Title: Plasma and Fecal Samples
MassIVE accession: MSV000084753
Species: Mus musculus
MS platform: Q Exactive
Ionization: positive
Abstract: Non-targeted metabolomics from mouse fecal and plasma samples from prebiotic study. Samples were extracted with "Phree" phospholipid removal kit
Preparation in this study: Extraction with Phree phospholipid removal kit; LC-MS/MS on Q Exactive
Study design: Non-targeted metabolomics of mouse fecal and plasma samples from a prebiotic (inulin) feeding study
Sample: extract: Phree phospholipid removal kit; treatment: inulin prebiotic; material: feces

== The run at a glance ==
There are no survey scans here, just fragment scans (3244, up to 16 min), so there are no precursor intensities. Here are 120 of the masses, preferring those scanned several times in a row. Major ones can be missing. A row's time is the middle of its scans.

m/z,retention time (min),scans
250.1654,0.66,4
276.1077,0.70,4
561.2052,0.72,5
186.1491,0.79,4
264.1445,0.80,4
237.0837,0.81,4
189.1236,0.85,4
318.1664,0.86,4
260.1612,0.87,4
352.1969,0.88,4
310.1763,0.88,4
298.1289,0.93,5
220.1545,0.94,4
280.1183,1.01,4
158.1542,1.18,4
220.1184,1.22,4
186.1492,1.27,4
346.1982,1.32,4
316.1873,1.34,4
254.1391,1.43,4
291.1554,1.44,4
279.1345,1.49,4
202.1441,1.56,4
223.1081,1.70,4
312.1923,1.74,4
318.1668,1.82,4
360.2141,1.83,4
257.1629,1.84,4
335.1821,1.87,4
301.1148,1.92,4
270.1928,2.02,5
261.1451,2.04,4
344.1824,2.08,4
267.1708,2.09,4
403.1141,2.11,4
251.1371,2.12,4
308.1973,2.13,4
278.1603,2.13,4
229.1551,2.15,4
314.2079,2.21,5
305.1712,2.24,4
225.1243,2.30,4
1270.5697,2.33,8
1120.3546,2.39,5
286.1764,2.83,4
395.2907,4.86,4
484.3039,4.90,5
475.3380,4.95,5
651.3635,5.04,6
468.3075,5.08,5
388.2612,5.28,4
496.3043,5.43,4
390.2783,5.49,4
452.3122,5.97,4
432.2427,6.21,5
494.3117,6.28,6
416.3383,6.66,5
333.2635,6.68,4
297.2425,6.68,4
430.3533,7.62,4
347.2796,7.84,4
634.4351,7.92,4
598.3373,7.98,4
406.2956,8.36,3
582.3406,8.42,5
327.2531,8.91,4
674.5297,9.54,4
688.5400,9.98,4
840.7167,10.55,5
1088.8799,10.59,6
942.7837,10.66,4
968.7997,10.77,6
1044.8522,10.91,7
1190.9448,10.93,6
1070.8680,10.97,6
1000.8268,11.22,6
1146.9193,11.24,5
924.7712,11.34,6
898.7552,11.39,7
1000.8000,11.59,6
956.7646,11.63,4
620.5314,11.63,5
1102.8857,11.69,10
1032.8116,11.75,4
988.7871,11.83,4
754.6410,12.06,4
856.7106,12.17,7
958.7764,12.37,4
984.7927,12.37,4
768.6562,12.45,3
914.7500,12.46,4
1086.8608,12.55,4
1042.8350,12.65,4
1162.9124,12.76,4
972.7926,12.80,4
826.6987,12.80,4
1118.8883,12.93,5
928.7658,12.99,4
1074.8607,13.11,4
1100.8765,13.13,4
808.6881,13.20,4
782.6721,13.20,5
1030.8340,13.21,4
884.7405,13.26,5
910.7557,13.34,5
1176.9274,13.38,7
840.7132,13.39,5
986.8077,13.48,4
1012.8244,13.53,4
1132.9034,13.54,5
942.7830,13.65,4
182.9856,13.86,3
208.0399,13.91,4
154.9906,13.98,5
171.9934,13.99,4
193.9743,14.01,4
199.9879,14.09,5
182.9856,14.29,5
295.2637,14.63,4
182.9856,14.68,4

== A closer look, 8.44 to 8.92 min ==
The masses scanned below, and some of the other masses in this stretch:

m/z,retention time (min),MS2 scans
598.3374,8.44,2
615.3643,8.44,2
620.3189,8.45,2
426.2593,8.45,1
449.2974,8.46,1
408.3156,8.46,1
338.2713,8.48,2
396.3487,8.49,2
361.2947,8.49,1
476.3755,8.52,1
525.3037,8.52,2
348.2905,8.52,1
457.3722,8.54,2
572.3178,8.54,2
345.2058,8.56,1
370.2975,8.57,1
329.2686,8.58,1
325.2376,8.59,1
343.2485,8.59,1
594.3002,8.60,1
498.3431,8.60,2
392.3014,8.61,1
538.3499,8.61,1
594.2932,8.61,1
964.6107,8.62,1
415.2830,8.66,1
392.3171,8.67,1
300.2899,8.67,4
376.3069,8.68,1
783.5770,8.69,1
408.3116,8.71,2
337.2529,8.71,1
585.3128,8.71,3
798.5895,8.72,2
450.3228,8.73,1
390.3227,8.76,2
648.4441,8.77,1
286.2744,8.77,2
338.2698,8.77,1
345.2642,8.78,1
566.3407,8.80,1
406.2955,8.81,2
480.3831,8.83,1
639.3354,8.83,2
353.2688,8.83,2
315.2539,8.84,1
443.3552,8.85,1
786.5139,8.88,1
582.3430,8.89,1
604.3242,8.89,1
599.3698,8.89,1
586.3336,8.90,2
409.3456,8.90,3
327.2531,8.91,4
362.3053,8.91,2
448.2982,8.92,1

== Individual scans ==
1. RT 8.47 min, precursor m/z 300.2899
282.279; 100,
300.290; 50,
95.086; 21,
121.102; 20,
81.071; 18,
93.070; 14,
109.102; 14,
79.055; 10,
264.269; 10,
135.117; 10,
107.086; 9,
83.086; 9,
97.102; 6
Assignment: Peaks explained: 282.279 C18H36NO+, 121.102 C9H13+, 109.102 C8H13+, 95.086 C7H11+, 93.070 C7H9+, 81.071 C6H9+. Ion formula C18H38NO2+; adduct and structure open. (p = 1.00)

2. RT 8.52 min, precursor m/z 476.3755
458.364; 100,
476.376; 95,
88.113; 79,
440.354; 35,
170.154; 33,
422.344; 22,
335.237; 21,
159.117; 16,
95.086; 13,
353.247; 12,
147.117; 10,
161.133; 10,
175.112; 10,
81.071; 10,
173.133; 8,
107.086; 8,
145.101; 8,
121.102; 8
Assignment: Fragment formulas: 458.364 C29H48NO3+, 88.113 C5H14N+. Precursor ion composition C29H50NO4+; no structure assigned.

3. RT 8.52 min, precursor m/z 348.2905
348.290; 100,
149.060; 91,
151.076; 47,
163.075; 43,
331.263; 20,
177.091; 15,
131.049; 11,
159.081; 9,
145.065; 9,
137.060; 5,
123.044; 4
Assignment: Ion formula C22H38NO2+; adduct and structure open. (p = 1.00) Class: Carboxylic acids and derivatives.

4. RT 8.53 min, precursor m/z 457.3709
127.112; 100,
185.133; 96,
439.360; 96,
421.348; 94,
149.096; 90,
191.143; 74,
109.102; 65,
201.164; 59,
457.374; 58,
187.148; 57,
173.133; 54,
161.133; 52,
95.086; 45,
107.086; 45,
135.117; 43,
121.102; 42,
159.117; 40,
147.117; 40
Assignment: Mass differences fit H2O to 439.360. Low-mass fragments fit 173.133 C13H17+, 161.133 C12H17+, 149.096 C10H13O+, 127.112 C8H15O+, 109.102 C8H13+. Formula candidates: C27H53O3S+ 0.59. The first would be C27H52O3S as [M+H]+. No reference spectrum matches.

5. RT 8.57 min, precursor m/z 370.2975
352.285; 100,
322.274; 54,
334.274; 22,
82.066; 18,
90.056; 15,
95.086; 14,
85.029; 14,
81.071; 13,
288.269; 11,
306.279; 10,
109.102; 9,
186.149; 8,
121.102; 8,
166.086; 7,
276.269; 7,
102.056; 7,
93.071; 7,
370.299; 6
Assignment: Ion formula probably C21H40NO4+. (p = 0.79)

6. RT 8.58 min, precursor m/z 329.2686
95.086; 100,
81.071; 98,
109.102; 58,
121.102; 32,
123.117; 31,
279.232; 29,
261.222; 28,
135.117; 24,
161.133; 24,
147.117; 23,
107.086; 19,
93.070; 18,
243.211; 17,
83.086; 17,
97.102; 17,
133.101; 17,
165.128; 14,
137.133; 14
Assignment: Assigned ions: 121.102 C9H13+, 109.102 C8H13+, 95.086 C7H11+, 81.071 C6H9+. A weak lead: FA 18:1;O2 methyl ester, C19H36O4, [M+H]+. (p = 0.58)

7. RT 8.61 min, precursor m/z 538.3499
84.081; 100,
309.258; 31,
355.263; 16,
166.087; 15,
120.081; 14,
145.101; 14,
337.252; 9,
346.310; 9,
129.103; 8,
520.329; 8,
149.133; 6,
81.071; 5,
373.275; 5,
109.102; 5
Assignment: Assigned ions: 355.263 C24H35O2+, 309.258 C23H33+, 166.087 C9H12NO2+, 145.101 C11H13+, 120.081 C8H10N+, 84.081 C5H10N+. C33H48NO5+; most likely C33H47NO5 as [M+H]+. No structure assigned. (p = 0.87). Class: Steroids and steroid derivatives.
Candidates for C33H47NO5 [M+H]+, with the chance of each: CC(CCC(=O)NC(Cc1ccccc1)C(=O)O)C1CCC2C3CCC4CC(O)CCC4(C)C3CC(=O)C12C (in silico) (17%); none of these (83%)

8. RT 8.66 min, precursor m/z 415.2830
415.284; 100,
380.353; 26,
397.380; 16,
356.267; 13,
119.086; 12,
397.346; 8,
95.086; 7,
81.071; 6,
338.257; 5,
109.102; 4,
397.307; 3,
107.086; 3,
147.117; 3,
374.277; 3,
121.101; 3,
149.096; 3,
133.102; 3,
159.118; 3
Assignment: Ion formula probably C24H40NaO4+. Another ion of the same compound would help confirm this.

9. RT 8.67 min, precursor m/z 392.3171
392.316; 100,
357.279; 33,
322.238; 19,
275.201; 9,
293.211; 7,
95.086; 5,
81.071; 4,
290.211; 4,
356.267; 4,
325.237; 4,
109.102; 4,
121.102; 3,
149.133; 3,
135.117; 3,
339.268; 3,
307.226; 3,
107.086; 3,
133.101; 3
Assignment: Ion formula probably C24H42NO3+. (p = 0.82)

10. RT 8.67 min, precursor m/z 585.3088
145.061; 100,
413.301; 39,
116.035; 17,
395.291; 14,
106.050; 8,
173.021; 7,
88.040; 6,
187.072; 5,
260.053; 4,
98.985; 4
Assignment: Low-mass fragments fit 145.061 C5H9N2O3+, 116.035 C4H6NO3+, 106.050 C3H8NO3+, 88.040 C3H6NO2+. No confident formula. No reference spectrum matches.

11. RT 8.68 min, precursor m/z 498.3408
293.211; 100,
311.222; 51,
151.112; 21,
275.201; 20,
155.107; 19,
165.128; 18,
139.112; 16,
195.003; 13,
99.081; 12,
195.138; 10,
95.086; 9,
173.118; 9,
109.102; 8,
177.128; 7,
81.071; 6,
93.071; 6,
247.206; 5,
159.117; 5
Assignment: Peaks explained: 311.222 C18H31O4+, 293.211 C18H29O3+, 151.112 C10H15O+. Ion formula probably C27H48NO7+. (p = 0.89)

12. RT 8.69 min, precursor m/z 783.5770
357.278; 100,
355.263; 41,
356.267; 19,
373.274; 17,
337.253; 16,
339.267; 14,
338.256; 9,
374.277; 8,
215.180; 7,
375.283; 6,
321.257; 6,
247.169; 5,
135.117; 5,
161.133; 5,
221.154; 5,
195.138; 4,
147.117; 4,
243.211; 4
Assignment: Ion formula probably C48H79O8+. (p = 0.58).
Candidates for C48H78O8 [M+H]+, with the chance of each: CC(CCC(=O)O)C1CCC2C3C(O)CC4CC(OC(=O)CCC(C)C5CCC6C7C(O)CC8CC(O)CCC8(C)C7CC(O)C56C)CCC4(C)C3CCC12C (8%); CC(CCC(=O)OC1CCC2(C)C(C1)CC(O)C1C2CC(O)C2(C)C(C(C)CCC(=O)O)CCC12)C1CCC2C3CCC4CC(O)CCC4(C)C3CC(O)C12C (3%); none of these (89%)

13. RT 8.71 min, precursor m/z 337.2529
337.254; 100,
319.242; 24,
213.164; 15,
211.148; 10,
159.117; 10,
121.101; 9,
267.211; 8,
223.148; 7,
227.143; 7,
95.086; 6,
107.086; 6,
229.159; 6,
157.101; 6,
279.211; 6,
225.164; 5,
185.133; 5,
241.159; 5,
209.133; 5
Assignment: Ion formula C24H33O+; adduct and structure open. (p = 0.99)

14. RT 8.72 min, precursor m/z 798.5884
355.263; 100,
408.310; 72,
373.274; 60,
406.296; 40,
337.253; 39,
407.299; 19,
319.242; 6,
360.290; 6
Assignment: [2M+NH4]+ of C24H38O4; a weak lead is 7alpha-hydroxy-3-oxo-5beta-cholan-24-oate, CC(CCC(=O)O)C1CCC2C3C(O)CC4CC(=O)CCC4(C)C3CCC12C or something close to it. (p = 0.64) Class: Steroids and steroid derivatives. Another ion of the same compound would help confirm this.

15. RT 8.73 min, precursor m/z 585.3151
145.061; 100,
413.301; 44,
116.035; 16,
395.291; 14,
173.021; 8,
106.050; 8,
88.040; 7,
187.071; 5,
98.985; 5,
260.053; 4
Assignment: Peaks explained: 413.301 C22H41N2O5+, 395.291 C22H39N2O4+, 173.021 C3H10O6P+, 145.061 C5H9N2O3+, 116.035 C4H6NO3+, 106.050 C3H8NO3+. C25H50N2O11P+; most likely C25H49N2O11P as [M+H]+. No structure assigned. (p = 0.74). Class: Carboxylic acids and derivatives.
Candidates for C25H49N2O11P [M+H]+, with the chance of each: CC(C)CCCCCCCCCCCC(O)CC(=O)NCC(=O)NC(COP(=O)(O)OCC(O)CO)C(=O)O (in silico) (15%); none of these (85%)

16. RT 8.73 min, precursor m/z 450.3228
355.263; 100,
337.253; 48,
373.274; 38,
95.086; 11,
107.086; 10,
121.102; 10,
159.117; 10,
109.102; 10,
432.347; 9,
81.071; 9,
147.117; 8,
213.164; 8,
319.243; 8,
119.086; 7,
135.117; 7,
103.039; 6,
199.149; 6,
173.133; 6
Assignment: Fragments: 373.274 C24H37O3+, 355.263 C24H35O2+, 337.253 C24H33O+, 121.102 C9H13+, 107.086 C8H11+, 95.086 C7H11+. C26H44NO5+; most likely C26H40O5 as [M+NH4]+. No structure assigned. (p = 0.81).
Candidates for C26H40O5 [M+NH4]+, with the chance of each: CC(=O)OC1CCC2(C)C(CC(=O)C3C2CCC2(C)C(C(C)CCC(=O)O)CCC32)C1 (10%); CC(=O)OC1CCC2(C)C(C1)C(=O)CC1C2CCC2(C)C(C(C)CCC(=O)O)CCC12 (in silico) (4%); none of these (86%)

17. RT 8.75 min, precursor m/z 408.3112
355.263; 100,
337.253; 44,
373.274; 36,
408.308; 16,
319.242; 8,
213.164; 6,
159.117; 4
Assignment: Elutes with scan 14, and together they fit one molecule, C24H38O4, as [2M+NH4]+ there and [M+NH4]+ here. So this ion is probably C24H42NO4+.
Candidates for C24H38O4 [M+NH4]+, with the chance of each: 12alpha-hydroxy-3-oxo-5beta-cholan-24-oate, CC(CCC(=O)O)C1CCC2C3CCC4CC(=O)CCC4(C)C3CC(O)C12C (28%); 7alpha-hydroxy-3-oxo-5beta-cholan-24-oate, CC(CCC(=O)O)C1CCC2C3C(O)CC4CC(=O)CCC4(C)C3CCC12C (21%); CC(CCC(=O)O)C1CCC2C3CC(=O)C4CC(O)CCC4(C)C3CCC12C (3%); none of these (48%)

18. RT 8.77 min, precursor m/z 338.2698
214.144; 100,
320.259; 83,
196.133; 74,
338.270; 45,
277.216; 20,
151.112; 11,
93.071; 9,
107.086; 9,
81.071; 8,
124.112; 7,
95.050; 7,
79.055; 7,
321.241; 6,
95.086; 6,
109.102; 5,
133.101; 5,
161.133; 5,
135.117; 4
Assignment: Assigned product ions: 320.259 C20H34NO2+, 277.216 C18H29O2+, 214.144 C11H20NO3+, 196.133 C11H18NO2+, 151.112 C10H15O+, 93.071 C7H9+. A weak lead: NAE 18:3;O, C20H35NO3, [M+H]+. (p = 0.64)

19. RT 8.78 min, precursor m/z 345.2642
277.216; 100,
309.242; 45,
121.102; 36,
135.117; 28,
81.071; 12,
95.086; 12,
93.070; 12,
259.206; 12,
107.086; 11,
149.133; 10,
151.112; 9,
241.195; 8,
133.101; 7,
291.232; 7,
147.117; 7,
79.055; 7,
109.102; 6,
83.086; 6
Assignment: Mass differences fit 2 H2O to 309.242. Fragments: 309.242 C19H33O3+, 277.216 C18H29O2+. A weak lead: FA 18:1;O3 methyl ester, C19H36O5, [M+H]+. (p = 0.51)

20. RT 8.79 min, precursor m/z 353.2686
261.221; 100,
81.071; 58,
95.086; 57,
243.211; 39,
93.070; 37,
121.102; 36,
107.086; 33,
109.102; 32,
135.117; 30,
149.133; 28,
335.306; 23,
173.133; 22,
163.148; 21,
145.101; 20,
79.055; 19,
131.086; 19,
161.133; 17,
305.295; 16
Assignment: Fragment formulas: 261.221 C18H29O+, 95.086 C7H11+, 81.071 C6H9+. A weak lead: MG 18:3, C21H36O4, [M+H]+. (p = 0.57)

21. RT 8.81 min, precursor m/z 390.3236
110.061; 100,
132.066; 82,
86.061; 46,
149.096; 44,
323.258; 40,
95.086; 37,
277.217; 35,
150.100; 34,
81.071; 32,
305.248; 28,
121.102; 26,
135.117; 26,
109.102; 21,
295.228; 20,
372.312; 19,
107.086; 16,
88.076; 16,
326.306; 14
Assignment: Ion formula probably C21H44NO5+. This scan alone may not settle the call. (p = 0.55)

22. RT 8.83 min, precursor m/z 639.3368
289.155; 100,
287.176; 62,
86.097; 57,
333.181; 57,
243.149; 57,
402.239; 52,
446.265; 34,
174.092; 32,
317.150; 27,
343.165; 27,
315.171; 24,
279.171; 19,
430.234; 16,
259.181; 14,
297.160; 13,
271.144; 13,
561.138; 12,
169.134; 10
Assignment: Low-mass fragments fit 86.097 C5H12N+. No confident formula. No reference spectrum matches.

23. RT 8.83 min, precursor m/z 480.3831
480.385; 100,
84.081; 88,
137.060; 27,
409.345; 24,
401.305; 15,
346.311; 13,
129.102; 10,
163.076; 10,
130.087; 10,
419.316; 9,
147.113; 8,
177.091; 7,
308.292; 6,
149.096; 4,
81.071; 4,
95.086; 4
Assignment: Low-mass fragments fit 147.113 C6H15N2O2+, 130.087 C6H12NO2+, 129.102 C6H13N2O+, 84.081 C5H10N+. No confident formula. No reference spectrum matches.

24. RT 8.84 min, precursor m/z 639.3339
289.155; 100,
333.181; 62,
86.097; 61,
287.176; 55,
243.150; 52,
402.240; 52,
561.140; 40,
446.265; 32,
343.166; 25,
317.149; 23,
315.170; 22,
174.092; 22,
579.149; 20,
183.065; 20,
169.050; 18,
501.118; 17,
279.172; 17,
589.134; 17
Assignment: Low-mass fragments fit 86.097 C5H12N+. No confident formula. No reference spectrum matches.

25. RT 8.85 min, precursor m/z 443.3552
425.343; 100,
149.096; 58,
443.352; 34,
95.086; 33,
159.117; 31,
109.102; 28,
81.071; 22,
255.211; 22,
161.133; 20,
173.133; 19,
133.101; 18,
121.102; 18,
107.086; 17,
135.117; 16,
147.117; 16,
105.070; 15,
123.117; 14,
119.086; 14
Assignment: Low-mass fragments fit 159.117 C12H15+, 149.096 C10H13O+, 109.102 C8H13+, 95.086 C7H11+, 81.071 C6H9+. No confident formula. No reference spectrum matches.

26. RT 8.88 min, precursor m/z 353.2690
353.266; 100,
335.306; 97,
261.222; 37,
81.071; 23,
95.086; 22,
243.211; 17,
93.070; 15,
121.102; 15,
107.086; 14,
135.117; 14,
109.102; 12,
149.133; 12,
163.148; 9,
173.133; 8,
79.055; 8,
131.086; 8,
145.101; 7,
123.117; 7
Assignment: Low-mass fragments fit 121.102 C9H13+, 107.086 C8H11+, 95.086 C7H11+, 93.070 C7H9+, 81.071 C6H9+. No confident formula. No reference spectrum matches.

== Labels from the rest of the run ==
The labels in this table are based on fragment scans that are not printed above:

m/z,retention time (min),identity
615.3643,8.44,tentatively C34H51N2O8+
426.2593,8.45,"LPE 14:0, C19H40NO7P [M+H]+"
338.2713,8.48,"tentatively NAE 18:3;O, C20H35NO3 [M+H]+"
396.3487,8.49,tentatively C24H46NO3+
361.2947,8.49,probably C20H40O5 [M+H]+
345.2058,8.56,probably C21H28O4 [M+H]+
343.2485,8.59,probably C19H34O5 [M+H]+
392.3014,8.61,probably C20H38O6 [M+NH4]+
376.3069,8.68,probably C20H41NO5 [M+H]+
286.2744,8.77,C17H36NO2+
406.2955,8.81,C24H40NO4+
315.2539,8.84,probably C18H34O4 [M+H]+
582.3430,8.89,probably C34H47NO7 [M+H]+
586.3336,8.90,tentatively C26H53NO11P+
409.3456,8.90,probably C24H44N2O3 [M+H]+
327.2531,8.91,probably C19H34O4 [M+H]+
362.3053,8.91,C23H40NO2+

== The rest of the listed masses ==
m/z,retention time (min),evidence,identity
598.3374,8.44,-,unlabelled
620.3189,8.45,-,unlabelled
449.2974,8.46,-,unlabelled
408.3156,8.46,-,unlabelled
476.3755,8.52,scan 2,C29H50NO4+
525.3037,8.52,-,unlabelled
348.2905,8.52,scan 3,C22H38NO2+
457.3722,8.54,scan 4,unlabelled
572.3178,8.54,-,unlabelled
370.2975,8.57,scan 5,tentatively C21H40NO4+
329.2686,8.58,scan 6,"tentatively FA 18:1;O2 methyl ester, C19H36O4 [M+H]+"
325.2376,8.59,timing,probably [M+H-H2O]+ of the molecule that gives 343.2485 (C19H34O5)
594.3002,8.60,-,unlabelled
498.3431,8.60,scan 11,tentatively C27H48NO7+
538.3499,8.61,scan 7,probably C33H47NO5 [M+H]+
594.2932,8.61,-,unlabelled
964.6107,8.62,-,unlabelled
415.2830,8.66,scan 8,tentatively C24H40NaO4+
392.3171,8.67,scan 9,tentatively C24H42NO3+
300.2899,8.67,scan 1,C18H38NO2+
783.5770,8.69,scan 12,tentatively C48H79O8+
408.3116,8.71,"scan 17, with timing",probably [M+NH4]+ of the molecule that gives 798.5895 (tentatively 7alpha-hydroxy-3-oxo-5beta-cholan-24-oate or an isomer)
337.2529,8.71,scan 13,C24H33O+
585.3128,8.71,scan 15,probably C25H49N2O11P [M+H]+
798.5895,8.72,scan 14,"tentatively 7alpha-hydroxy-3-oxo-5beta-cholan-24-oate or an isomer, C24H38O4 [2M+NH4]+"
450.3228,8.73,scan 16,probably C26H40O5 [M+NH4]+
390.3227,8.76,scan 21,tentatively C21H44NO5+
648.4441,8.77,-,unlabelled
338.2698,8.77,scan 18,"tentatively NAE 18:3;O, C20H35NO3 [M+H]+"
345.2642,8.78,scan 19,"tentatively FA 18:1;O3 methyl ester, C19H36O5 [M+H]+"
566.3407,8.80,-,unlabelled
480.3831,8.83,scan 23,unlabelled
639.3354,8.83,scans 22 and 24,unlabelled
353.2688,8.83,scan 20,"tentatively MG 18:3, C21H36O4 [M+H]+"
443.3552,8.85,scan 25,unlabelled
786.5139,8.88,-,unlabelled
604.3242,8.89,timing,probably [M+Na]+ of the molecule that gives 582.3430 (C34H47NO7)
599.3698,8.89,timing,probably [M+NH4]+ of the molecule that gives 582.3430 (C34H47NO7)
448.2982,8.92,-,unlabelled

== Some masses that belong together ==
- At 8.59 min, 2 masses probably come from one molecule, C19H34O5: 343.2485 [M+H]+ and 325.2376 [M+H-H2O]+.
- At 8.72 min, 2 masses probably come from one molecule, tentatively 7alpha-hydroxy-3-oxo-5beta-cholan-24-oate or an isomer (C24H38O4): 798.5895 [2M+NH4]+ and 408.3116 [M+NH4]+.
- At 8.89 min, 3 masses probably come from one molecule, C34H47NO7: 582.3430 [M+H]+, 604.3242 [M+Na]+ and 599.3698 [M+NH4]+.